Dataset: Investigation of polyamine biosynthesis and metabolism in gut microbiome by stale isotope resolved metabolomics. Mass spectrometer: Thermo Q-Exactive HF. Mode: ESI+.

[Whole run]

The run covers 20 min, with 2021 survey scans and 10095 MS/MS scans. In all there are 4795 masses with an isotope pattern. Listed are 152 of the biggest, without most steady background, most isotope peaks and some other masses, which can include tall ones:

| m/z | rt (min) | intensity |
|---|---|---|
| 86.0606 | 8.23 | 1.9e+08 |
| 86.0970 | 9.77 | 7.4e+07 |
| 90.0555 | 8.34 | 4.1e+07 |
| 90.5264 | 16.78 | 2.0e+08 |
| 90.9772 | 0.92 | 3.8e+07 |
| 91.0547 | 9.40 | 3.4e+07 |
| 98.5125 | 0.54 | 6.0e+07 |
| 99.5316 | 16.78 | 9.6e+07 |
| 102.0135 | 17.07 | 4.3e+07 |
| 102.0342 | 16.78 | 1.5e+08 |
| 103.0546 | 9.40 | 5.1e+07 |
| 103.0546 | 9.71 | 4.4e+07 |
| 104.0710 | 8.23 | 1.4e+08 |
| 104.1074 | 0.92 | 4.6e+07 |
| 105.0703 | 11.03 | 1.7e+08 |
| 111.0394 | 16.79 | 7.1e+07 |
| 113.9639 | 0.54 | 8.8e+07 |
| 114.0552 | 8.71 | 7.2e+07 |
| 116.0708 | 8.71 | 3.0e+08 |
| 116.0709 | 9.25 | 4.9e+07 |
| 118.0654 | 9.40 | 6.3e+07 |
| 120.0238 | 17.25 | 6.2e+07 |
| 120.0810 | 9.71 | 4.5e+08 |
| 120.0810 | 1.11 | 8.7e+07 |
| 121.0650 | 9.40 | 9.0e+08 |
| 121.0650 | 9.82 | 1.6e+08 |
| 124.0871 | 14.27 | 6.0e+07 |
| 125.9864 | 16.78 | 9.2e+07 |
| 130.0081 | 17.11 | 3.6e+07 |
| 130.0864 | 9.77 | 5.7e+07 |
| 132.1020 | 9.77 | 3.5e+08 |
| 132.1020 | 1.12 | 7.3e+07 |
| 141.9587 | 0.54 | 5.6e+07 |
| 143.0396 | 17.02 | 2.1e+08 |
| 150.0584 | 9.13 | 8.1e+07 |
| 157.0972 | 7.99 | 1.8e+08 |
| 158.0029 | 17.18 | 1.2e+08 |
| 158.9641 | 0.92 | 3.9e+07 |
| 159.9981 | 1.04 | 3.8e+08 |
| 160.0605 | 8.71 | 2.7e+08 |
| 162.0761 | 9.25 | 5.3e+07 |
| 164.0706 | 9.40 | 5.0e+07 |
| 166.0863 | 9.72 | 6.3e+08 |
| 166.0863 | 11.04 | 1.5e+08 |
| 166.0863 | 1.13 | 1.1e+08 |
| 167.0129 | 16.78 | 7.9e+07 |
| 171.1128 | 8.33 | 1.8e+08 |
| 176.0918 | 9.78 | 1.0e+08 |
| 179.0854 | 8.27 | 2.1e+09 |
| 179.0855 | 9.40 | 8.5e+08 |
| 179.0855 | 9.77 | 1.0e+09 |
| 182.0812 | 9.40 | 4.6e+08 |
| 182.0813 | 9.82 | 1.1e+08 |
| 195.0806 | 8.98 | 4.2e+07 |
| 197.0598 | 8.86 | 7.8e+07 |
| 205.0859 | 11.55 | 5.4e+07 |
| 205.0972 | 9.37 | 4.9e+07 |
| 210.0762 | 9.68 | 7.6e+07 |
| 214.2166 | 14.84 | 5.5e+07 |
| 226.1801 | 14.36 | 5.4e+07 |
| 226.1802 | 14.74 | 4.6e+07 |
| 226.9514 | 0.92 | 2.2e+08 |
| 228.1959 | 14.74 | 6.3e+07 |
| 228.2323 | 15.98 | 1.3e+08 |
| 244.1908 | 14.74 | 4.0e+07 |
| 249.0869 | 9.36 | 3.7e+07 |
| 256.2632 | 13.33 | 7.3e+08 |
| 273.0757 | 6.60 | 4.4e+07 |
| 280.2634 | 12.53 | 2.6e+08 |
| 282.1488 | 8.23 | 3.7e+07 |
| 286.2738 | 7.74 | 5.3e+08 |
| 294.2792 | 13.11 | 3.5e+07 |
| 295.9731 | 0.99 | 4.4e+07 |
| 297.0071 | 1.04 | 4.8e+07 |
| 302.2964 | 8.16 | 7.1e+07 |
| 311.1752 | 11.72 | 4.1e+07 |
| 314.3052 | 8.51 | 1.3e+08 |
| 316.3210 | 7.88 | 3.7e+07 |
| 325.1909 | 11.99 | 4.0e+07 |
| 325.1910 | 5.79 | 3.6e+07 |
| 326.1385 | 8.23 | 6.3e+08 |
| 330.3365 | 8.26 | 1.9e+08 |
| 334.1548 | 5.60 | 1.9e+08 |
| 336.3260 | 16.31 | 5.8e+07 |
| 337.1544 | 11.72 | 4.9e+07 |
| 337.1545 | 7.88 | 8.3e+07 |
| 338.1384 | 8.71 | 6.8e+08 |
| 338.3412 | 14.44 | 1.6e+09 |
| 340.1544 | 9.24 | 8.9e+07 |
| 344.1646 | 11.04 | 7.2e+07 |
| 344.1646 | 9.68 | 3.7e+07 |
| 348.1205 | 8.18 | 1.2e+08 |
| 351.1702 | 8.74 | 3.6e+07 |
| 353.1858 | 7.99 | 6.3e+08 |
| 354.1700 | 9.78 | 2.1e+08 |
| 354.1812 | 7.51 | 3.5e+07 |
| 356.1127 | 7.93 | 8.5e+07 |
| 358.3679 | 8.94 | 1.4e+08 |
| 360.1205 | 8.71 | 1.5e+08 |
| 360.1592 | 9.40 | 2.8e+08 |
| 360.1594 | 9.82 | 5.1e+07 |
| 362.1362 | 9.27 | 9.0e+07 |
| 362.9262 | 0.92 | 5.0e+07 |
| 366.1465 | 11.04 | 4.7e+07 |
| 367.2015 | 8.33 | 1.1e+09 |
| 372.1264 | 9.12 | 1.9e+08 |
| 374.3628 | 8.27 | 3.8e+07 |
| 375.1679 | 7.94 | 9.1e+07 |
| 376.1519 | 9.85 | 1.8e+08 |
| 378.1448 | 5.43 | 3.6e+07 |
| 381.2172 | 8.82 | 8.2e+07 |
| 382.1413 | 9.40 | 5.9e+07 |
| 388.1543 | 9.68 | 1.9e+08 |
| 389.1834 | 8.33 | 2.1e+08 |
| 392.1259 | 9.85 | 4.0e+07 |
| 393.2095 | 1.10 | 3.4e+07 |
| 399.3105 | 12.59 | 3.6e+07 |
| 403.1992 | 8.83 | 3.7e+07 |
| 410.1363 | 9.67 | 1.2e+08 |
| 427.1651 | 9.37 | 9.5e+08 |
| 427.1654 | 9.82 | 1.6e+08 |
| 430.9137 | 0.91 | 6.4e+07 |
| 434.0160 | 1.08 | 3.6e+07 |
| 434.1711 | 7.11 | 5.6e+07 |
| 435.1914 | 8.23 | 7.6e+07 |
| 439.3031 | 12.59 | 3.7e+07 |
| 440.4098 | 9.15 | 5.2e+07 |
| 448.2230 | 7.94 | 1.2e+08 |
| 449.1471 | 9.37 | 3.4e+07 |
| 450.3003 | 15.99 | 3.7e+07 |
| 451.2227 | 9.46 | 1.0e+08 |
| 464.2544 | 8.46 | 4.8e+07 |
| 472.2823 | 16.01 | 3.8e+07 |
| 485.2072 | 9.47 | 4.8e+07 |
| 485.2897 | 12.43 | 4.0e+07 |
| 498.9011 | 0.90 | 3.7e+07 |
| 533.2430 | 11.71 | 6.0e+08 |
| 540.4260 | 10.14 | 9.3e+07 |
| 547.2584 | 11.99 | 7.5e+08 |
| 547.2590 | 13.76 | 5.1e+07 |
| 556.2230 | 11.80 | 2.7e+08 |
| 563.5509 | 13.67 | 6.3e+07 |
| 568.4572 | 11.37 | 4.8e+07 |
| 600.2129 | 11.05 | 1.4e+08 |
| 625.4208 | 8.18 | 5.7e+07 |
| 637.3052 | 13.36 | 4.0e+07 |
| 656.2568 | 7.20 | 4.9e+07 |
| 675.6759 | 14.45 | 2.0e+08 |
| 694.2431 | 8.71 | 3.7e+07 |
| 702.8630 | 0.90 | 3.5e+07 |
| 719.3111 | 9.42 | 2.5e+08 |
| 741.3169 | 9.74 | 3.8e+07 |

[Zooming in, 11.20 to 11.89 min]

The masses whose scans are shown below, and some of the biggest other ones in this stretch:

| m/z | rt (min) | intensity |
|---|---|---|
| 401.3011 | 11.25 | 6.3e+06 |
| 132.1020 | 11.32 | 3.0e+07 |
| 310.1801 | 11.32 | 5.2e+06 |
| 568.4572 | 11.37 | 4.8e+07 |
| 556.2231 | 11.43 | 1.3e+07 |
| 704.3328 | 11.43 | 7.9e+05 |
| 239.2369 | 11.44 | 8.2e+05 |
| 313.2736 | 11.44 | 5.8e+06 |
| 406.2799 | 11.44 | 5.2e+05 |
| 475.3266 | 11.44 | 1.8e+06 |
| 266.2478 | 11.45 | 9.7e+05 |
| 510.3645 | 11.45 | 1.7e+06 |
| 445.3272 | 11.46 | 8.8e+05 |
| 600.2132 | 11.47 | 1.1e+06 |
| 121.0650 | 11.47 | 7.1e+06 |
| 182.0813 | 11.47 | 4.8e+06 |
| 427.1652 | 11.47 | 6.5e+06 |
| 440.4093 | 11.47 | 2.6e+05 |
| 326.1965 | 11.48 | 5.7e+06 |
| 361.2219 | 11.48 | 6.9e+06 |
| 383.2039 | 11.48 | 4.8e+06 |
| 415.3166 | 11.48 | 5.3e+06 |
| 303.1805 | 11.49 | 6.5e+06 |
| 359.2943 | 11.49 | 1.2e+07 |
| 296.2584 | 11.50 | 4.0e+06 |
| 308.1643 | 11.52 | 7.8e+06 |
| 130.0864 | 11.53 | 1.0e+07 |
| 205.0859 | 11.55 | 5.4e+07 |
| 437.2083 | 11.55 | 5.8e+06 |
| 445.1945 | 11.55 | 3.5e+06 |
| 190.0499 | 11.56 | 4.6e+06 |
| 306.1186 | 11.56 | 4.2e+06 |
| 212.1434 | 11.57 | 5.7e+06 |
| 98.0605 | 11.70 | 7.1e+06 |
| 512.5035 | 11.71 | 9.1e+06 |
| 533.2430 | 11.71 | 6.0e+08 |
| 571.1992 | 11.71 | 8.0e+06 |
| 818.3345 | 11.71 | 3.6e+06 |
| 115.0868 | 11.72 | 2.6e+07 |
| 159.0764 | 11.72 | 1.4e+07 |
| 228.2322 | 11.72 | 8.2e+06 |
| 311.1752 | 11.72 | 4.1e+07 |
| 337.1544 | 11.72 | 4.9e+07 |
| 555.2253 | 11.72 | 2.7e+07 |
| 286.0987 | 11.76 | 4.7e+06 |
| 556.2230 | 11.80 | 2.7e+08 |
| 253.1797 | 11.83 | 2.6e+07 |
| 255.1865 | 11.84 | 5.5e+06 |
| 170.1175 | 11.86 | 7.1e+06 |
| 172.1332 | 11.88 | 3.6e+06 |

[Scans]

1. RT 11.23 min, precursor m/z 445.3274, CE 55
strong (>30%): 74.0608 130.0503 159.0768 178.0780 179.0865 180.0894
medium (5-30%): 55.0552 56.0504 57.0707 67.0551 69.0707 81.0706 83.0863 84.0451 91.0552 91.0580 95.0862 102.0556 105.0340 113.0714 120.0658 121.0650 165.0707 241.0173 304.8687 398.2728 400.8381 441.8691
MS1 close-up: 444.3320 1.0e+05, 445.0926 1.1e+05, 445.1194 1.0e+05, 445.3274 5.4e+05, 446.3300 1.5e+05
Formula candidates: C23H45N2O6+, score 0.72. Top candidate: [M+H]+ of C23H44N2O6. If C23H45N2O6+: fragments: 179.0865 C14H11+, 165.0707 C13H9+, 159.0768 C6H11N2O3+, 130.0503 C5H8NO3+, 121.0650 C8H9O+, 120.0658 C4H10NO3+, 113.0714 C5H9N2O+, 105.0340 C7H5O+, 102.0556 C4H8NO2+, 95.0862 C7H11+, 91.0552 C7H7+, 84.0451 C4H6NO+, 83.0863 C6H11+, 81.0706 C6H9+, 74.0608 C3H8NO+, 69.0707 C5H9+, 67.0551 C5H7+, 57.0707 C4H9+, 56.0504 C3H6N+, 55.0552 C4H7+.

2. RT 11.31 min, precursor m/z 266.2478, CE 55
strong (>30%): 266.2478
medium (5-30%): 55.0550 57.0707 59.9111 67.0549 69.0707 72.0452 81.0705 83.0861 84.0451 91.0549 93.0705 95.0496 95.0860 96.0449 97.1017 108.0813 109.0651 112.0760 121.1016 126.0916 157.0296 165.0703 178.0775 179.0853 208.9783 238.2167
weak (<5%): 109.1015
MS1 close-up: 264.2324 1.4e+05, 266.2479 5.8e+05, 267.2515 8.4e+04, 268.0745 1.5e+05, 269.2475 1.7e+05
Ion formula C17H32NO+; adduct and structure open. Confidence 0.99.
Peak formulas, by exact mass:
- m/z 266.2478 C17H32NO+ precursor
- m/z 238.2167 C15H28NO+ (loss of C2H4)
- m/z 126.0916 C7H12NO+
- m/z 121.1016 C9H13+
- m/z 112.0760 C6H10NO+
- m/z 109.1015 C8H13+
- m/z 109.0651 C7H9O+
- m/z 108.0813 C7H10N+
- m/z 97.1017 C7H13+
- m/z 96.0449 C5H6NO+
- m/z 95.0860 C7H11+
- m/z 95.0496 C6H7O+
- m/z 93.0705 C7H9+
- m/z 91.0549 C7H7+
- m/z 84.0451 C4H6NO+
- m/z 83.0861 C6H11+
- m/z 81.0705 C6H9+
- m/z 72.0452 C3H6NO+
- m/z 69.0707 C5H9+
- m/z 67.0549 C5H7+
- m/z 57.0707 C4H9+
- m/z 55.0550 C4H7+

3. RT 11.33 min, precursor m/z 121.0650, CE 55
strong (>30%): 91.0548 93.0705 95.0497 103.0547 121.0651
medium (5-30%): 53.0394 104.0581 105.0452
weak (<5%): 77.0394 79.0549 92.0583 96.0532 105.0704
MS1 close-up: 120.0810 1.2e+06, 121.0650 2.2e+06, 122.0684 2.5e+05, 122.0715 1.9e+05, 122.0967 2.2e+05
Ion formula C8H9O+; adduct and structure open. May be an in-source fragment. Confidence 1.00.
Peak formulas, by exact mass:
- m/z 121.0651 C8H9O+ precursor
- m/z 103.0547 C8H7+ (loss of H2O)
- m/z 95.0497 C6H7O+ (loss of C2H2)
- m/z 93.0705 C7H9+ (loss of CO)
- m/z 91.0548 C7H7+ (loss of CH2O)
- m/z 53.0394 C4H5+ (loss of C4H4O)

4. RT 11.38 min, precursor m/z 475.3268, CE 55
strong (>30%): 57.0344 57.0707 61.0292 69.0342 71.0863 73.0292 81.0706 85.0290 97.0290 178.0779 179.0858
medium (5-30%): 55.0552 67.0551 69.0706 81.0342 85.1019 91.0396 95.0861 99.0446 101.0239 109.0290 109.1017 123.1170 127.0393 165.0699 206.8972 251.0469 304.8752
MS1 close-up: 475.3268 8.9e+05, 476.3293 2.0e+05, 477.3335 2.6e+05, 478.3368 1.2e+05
Low-mass fragments fit 127.0393 C6H7O3+, 123.1170 C9H15+, 109.1017 C8H13+, 109.0290 C6H5O2+, 101.0239 C4H5O3+, 99.0446 C5H7O2+, 97.0290 C5H5O2+, 95.0861 C7H11+, 91.0396 C3H7O3+, 85.1019 C6H13+, 85.0290 C4H5O2+, 81.0706 C6H9+, 81.0342 C5H5O+, 73.0292 C3H5O2+, 69.0706 C5H9+, 69.0342 C4H5O+.

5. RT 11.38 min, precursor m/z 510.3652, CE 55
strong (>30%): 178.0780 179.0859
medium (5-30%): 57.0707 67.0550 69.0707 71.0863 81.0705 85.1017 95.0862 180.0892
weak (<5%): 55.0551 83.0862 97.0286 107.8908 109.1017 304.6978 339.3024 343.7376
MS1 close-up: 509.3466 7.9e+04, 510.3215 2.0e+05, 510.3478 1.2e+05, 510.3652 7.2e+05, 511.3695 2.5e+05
Low-mass fragments fit 95.0862 C7H11+, 85.1017 C6H13+, 81.0705 C6H9+, 71.0863 C5H11+, 69.0707 C5H9+, 67.0550 C5H7+.

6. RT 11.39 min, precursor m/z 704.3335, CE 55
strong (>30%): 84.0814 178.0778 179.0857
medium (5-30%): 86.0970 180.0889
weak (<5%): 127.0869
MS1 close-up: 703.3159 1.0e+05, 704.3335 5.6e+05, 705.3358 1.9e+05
Ion formula probably C42H46N3O7+. Confidence 0.72. Likely class: Carboxylic acids and derivatives.
Peak formulas, by exact mass:
- m/z 179.0857 C14H11+
- m/z 178.0778 C14H10+•
- m/z 86.0970 C5H12N+
- m/z 84.0814 C5H10N+

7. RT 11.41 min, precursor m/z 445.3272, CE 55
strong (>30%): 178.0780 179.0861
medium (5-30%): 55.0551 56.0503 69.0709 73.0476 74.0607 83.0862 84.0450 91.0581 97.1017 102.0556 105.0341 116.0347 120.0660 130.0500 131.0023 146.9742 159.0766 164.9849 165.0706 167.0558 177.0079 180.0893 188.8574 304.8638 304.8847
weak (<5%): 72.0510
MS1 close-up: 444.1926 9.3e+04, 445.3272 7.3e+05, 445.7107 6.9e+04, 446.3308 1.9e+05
Low-mass fragments fit 130.0500 C5H8NO3+, 120.0660 C4H10NO3+, 116.0347 C4H6NO3+, 102.0556 C4H8NO2+, 97.1017 C7H13+, 84.0450 C4H6NO+, 83.0862 C6H11+, 74.0607 C3H8NO+.

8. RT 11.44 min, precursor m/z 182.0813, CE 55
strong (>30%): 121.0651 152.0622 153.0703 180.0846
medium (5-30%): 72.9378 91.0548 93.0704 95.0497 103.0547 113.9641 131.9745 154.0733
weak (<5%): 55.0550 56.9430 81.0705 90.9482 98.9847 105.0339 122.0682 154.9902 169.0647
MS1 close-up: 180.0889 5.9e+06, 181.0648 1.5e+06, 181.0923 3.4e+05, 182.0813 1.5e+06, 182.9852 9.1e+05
Ion formula C9H12NO3+; adduct and structure open.

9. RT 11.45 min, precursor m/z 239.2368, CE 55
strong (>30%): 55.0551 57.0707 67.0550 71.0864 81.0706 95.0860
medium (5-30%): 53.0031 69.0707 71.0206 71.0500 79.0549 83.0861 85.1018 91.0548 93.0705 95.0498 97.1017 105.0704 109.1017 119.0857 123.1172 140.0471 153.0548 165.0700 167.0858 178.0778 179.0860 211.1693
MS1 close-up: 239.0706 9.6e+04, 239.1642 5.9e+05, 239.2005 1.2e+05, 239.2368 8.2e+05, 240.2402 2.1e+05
Ion formula C16H31O+; adduct and structure open. Confidence 1.00. Likely class: Fatty Acyls.
Peak formulas, by exact mass:
- m/z 123.1172 C9H15+
- m/z 109.1017 C8H13+
- m/z 97.1017 C7H13+
- m/z 95.0860 C7H11+
- m/z 93.0705 C7H9+
- m/z 85.1018 C6H13+
- m/z 83.0861 C6H11+
- m/z 81.0706 C6H9+
- m/z 79.0549 C6H7+
- m/z 71.0864 C5H11+
- m/z 71.0500 C4H7O+
- m/z 69.0707 C5H9+
- m/z 67.0550 C5H7+
- m/z 57.0707 C4H9+
- m/z 55.0551 C4H7+

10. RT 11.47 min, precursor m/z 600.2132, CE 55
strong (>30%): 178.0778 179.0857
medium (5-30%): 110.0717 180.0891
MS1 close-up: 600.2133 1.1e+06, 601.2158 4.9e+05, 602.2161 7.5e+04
Ion formula probably C36H30N3O6+. Confidence 0.79. Likely class: Fluorenes.
Peak formulas, by exact mass:
- m/z 179.0857 C14H11+
- m/z 178.0778 C14H10+•
- m/z 110.0717 C5H8N3+

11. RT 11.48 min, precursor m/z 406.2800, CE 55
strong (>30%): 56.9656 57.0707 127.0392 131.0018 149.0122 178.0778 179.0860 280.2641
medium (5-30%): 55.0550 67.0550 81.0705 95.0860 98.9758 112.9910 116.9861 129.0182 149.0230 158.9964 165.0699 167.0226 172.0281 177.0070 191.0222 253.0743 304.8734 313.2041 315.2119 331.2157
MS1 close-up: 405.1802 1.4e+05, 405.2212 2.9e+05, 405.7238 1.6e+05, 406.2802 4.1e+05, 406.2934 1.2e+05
Low-mass fragments fit 127.0392 C6H7O3+, 95.0860 C7H11+, 81.0705 C6H9+, 67.0550 C5H7+.

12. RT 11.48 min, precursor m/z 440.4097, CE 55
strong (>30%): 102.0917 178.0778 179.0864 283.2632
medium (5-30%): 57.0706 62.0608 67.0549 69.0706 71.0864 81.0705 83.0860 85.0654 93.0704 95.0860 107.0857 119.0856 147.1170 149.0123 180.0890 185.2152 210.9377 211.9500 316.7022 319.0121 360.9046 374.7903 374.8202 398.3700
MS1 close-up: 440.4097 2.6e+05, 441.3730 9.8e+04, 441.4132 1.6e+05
Likely formula C27H53NO3 ([M+H]+, ion C27H54NO3+). Confidence 0.70.
Peak formulas, by exact mass:
- m/z 147.1170 C11H15+
- m/z 119.0856 C9H11+
- m/z 107.0857 C8H11+
- m/z 102.0917 C5H12NO+
- m/z 95.0860 C7H11+
- m/z 93.0704 C7H9+
- m/z 85.0654 C5H9O+
- m/z 83.0860 C6H11+
- m/z 81.0705 C6H9+
- m/z 71.0864 C5H11+
- m/z 69.0706 C5H9+
- m/z 67.0549 C5H7+
- m/z 62.0608 C2H8NO+
- m/z 57.0706 C4H9+

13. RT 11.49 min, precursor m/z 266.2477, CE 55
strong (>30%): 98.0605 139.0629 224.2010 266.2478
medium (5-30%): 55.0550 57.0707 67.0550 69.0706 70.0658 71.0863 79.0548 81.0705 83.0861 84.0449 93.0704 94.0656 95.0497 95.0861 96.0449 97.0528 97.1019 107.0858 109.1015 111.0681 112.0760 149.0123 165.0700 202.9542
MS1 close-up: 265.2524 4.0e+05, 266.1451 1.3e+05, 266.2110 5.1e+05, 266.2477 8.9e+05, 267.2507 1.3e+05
Ion formula C17H32NO+; adduct and structure open. Confidence 0.94.
Peak formulas, by exact mass:
- m/z 266.2478 C17H32NO+ precursor
- m/z 224.2010 C14H26NO+ (loss of C3H6)
- m/z 112.0760 C6H10NO+
- m/z 109.1015 C8H13+
- m/z 107.0858 C8H11+
- m/z 98.0605 C5H8NO+
- m/z 97.1019 C7H13+
- m/z 96.0449 C5H6NO+
- m/z 95.0861 C7H11+
- m/z 95.0497 C6H7O+
- m/z 94.0656 C6H8N+
- m/z 93.0704 C7H9+
- m/z 84.0449 C4H6NO+
- m/z 83.0861 C6H11+
- m/z 81.0705 C6H9+
- m/z 79.0548 C6H7+
- m/z 71.0863 C5H11+
- m/z 70.0658 C4H8N+
- m/z 69.0706 C5H9+
- m/z 67.0550 C5H7+
- m/z 57.0707 C4H9+
- m/z 55.0550 C4H7+

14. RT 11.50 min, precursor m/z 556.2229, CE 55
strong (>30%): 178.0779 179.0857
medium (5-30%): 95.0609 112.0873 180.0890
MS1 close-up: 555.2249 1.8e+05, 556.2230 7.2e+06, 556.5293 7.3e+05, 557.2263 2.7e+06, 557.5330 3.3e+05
Formula candidates: C25H28F2N9O4+, score 0.86; C27H34N5O6S+, score 0.14. Top candidate: [M+H]+ of C25H27F2N9O4. If C25H28F2N9O4+: peaks explained: 178.0779 C9H9FN3+, 112.0873 C5H10N3+, 95.0609 C5H7N2+.

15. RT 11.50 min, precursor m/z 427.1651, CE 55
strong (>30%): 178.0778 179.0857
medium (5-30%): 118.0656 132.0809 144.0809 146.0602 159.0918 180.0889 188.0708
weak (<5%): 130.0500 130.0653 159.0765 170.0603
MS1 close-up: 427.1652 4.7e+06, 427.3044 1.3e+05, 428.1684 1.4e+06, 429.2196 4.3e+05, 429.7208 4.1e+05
C26H22N2O4, seen as [M+H]+; assigned to O=C(NC(Cc1c[nH]c2ccccc12)C(=O)O)OCC1c2ccccc2-c2ccccc21. Confidence 0.90. Likely class: Fluorenes.
Peak formulas, by exact mass:
- m/z 188.0708 C11H10NO2+ (*C(Cc1c[nH]c2ccccc12)C(=O)O)
- m/z 179.0857 C14H11+ (*CC1c2ccccc2-c2ccccc21)
- m/z 178.0778 C14H10+•
- m/z 159.0918 C10H11N2+ tryptophan immonium
- m/z 146.0602 C9H8NO+
- m/z 144.0809 C10H10N+
- m/z 132.0809 C9H10N+ (*Cc1c[nH]c2ccccc12)
- m/z 118.0656 C8H8N+ (*c1c[nH]c2ccccc12)
Chance of each structure for C26H22N2O4 [M+H]+:
- O=C(NC(Cc1c[nH]c2ccccc12)C(=O)O)OCC1c2ccccc2-c2ccccc21 0.90
- none of these 0.10

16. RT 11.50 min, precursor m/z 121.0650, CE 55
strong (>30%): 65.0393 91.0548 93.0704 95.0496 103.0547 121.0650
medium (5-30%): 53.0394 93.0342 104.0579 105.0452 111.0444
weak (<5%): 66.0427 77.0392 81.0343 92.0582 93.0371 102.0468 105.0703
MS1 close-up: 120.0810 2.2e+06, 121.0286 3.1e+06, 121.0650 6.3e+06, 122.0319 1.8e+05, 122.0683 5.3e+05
Ion formula C8H9O+; adduct and structure open. Confidence 1.00. Likely class: Benzene and substituted derivatives.
Peak formulas, by exact mass:
- m/z 121.0650 C8H9O+ precursor
- m/z 103.0547 C8H7+ (loss of H2O)
- m/z 95.0496 C6H7O+ (loss of C2H2)
- m/z 93.0704 C7H9+ (loss of CO)
- m/z 93.0342 C6H5O+ (loss of C2H4)
- m/z 91.0548 C7H7+ (loss of CH2O)
- m/z 77.0392 C6H5+ (loss of C2H4O)
- m/z 65.0393 C5H5+ (loss of C3H4O)
- m/z 53.0394 C4H5+ (loss of C4H4O)

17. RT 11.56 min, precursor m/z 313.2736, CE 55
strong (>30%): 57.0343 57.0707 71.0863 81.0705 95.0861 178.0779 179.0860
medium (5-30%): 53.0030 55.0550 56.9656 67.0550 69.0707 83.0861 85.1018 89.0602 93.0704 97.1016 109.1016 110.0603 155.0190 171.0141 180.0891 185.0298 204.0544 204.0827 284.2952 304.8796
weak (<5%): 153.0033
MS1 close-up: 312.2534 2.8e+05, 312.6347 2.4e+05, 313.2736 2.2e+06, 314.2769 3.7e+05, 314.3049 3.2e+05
Ion formula C19H37O3+; adduct and structure open. Confidence 0.98.
Peak formulas, by exact mass:
- m/z 109.1016 C8H13+
- m/z 97.1016 C7H13+
- m/z 95.0861 C7H11+
- m/z 93.0704 C7H9+
- m/z 85.1018 C6H13+
- m/z 83.0861 C6H11+
- m/z 81.0705 C6H9+
- m/z 71.0863 C5H11+
- m/z 69.0707 C5H9+
- m/z 67.0550 C5H7+
- m/z 57.0707 C4H9+
- m/z 57.0343 C3H5O+
- m/z 55.0550 C4H7+
- m/z 53.0030 C3HO+

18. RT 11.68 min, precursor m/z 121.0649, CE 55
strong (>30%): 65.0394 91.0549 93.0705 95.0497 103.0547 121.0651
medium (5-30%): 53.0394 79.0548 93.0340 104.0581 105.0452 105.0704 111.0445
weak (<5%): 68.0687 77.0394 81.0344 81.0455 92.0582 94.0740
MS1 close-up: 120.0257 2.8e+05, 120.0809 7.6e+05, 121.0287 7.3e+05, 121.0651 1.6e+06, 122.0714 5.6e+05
Ion formula C8H9O+; adduct and structure open. Confidence 1.00. Likely class: Benzene and substituted derivatives. May be an in-source fragment.
Peak formulas, by exact mass:
- m/z 121.0651 C8H9O+ precursor
- m/z 103.0547 C8H7+ (loss of H2O)
- m/z 95.0497 C6H7O+ (loss of C2H2)
- m/z 93.0705 C7H9+ (loss of CO)
- m/z 93.0340 C6H5O+ (loss of C2H4)
- m/z 91.0549 C7H7+ (loss of CH2O)
- m/z 79.0548 C6H7+ (loss of C2H2O)
- m/z 77.0394 C6H5+ (loss of C2H4O)
- m/z 65.0394 C5H5+ (loss of C3H4O)
- m/z 53.0394 C4H5+ (loss of C4H4O)

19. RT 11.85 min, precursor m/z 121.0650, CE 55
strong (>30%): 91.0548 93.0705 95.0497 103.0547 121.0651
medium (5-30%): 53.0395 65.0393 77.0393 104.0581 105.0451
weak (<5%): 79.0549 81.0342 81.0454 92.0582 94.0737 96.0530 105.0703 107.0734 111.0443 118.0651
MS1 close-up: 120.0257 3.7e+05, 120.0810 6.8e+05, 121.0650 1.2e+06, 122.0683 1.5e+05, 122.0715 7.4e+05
Ion formula C8H9O+; adduct and structure open. May be an in-source fragment. Confidence 1.00.
Peak formulas, by exact mass:
- m/z 121.0651 C8H9O+ precursor
- m/z 103.0547 C8H7+ (loss of H2O)
- m/z 95.0497 C6H7O+ (loss of C2H2)
- m/z 93.0705 C7H9+ (loss of CO)
- m/z 91.0548 C7H7+ (loss of CH2O)
- m/z 77.0393 C6H5+ (loss of C2H4O)
- m/z 65.0393 C5H5+ (loss of C3H4O)
- m/z 53.0395 C4H5+ (loss of C4H4O)

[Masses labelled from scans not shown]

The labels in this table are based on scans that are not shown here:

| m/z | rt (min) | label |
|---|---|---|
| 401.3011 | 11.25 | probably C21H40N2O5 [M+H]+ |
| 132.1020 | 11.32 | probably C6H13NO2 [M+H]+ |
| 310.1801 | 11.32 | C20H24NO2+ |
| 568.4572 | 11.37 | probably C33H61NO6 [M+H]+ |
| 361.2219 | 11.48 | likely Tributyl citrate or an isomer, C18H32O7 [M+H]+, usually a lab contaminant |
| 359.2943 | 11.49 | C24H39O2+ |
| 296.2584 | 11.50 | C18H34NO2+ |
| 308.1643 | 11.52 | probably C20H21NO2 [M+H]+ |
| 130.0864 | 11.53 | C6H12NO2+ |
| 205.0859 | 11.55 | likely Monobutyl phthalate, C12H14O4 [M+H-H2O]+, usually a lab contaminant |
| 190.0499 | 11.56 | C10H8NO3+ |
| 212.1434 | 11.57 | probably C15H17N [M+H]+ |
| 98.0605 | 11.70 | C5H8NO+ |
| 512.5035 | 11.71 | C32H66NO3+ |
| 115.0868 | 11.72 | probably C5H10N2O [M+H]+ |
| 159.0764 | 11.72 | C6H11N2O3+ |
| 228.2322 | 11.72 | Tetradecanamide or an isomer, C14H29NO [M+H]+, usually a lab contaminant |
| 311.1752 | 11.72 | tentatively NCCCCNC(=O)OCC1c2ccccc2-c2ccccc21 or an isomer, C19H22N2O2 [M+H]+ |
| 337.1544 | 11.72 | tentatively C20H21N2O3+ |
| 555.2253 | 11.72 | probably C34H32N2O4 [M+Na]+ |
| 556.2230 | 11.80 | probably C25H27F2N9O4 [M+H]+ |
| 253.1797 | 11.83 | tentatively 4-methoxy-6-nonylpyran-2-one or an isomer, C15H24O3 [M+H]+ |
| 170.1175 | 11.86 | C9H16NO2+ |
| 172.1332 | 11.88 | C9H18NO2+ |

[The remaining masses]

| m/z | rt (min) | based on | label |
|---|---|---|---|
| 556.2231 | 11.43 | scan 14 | unknown |
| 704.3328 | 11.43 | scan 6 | tentatively C42H46N3O7+ |
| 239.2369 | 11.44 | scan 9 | C16H31O+ |
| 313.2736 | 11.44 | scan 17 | C19H37O3+ |
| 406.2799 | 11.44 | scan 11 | unknown |
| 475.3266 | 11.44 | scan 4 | unknown |
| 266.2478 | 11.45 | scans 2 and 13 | C17H32NO+ |
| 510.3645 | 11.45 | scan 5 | unknown |
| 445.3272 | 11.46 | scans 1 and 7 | unknown |
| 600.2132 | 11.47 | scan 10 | tentatively C36H30N3O6+ |
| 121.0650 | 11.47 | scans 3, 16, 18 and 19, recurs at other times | C8H9O+ (perhaps background, or a peak's tail) |
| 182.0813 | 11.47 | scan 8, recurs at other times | probably C9H12NO3+ (perhaps background, or a peak's tail) |
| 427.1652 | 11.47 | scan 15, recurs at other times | O=C(NC(Cc1c[nH]c2ccccc12)C(=O)O)OCC1c2ccccc2-c2ccccc21, C26H22N2O4 [M+H]+ (perhaps background, or a peak's tail) |
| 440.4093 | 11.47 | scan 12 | probably C27H53NO3 [M+H]+ |
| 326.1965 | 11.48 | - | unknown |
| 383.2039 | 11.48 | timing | probably [M+Na]+ of the molecule that gives 361.2219 (likely Tributyl citrate or an isomer), usually a lab contaminant |
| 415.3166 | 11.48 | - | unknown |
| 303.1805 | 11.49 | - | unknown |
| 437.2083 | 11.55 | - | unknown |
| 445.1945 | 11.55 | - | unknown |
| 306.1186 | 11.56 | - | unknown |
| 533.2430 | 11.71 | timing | probably [M+H]+ of the molecule that gives 555.2253 (C34H32N2O4) |
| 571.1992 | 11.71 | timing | probably [M+K]+ of the molecule that gives 555.2253 (C34H32N2O4) |
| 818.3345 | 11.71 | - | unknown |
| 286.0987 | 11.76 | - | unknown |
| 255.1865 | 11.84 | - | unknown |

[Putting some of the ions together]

- At 11.48 min, 2 masses probably come from one molecule, likely Tributyl citrate or an isomer (C18H32O7), usually a lab contaminant: 361.2219 [M+H]+ and 383.2039 [M+Na]+.
- At 11.72 min, 3 masses probably come from one molecule, C34H32N2O4: 555.2253 [M+Na]+, 533.2430 [M+H]+ and 571.1992 [M+K]+.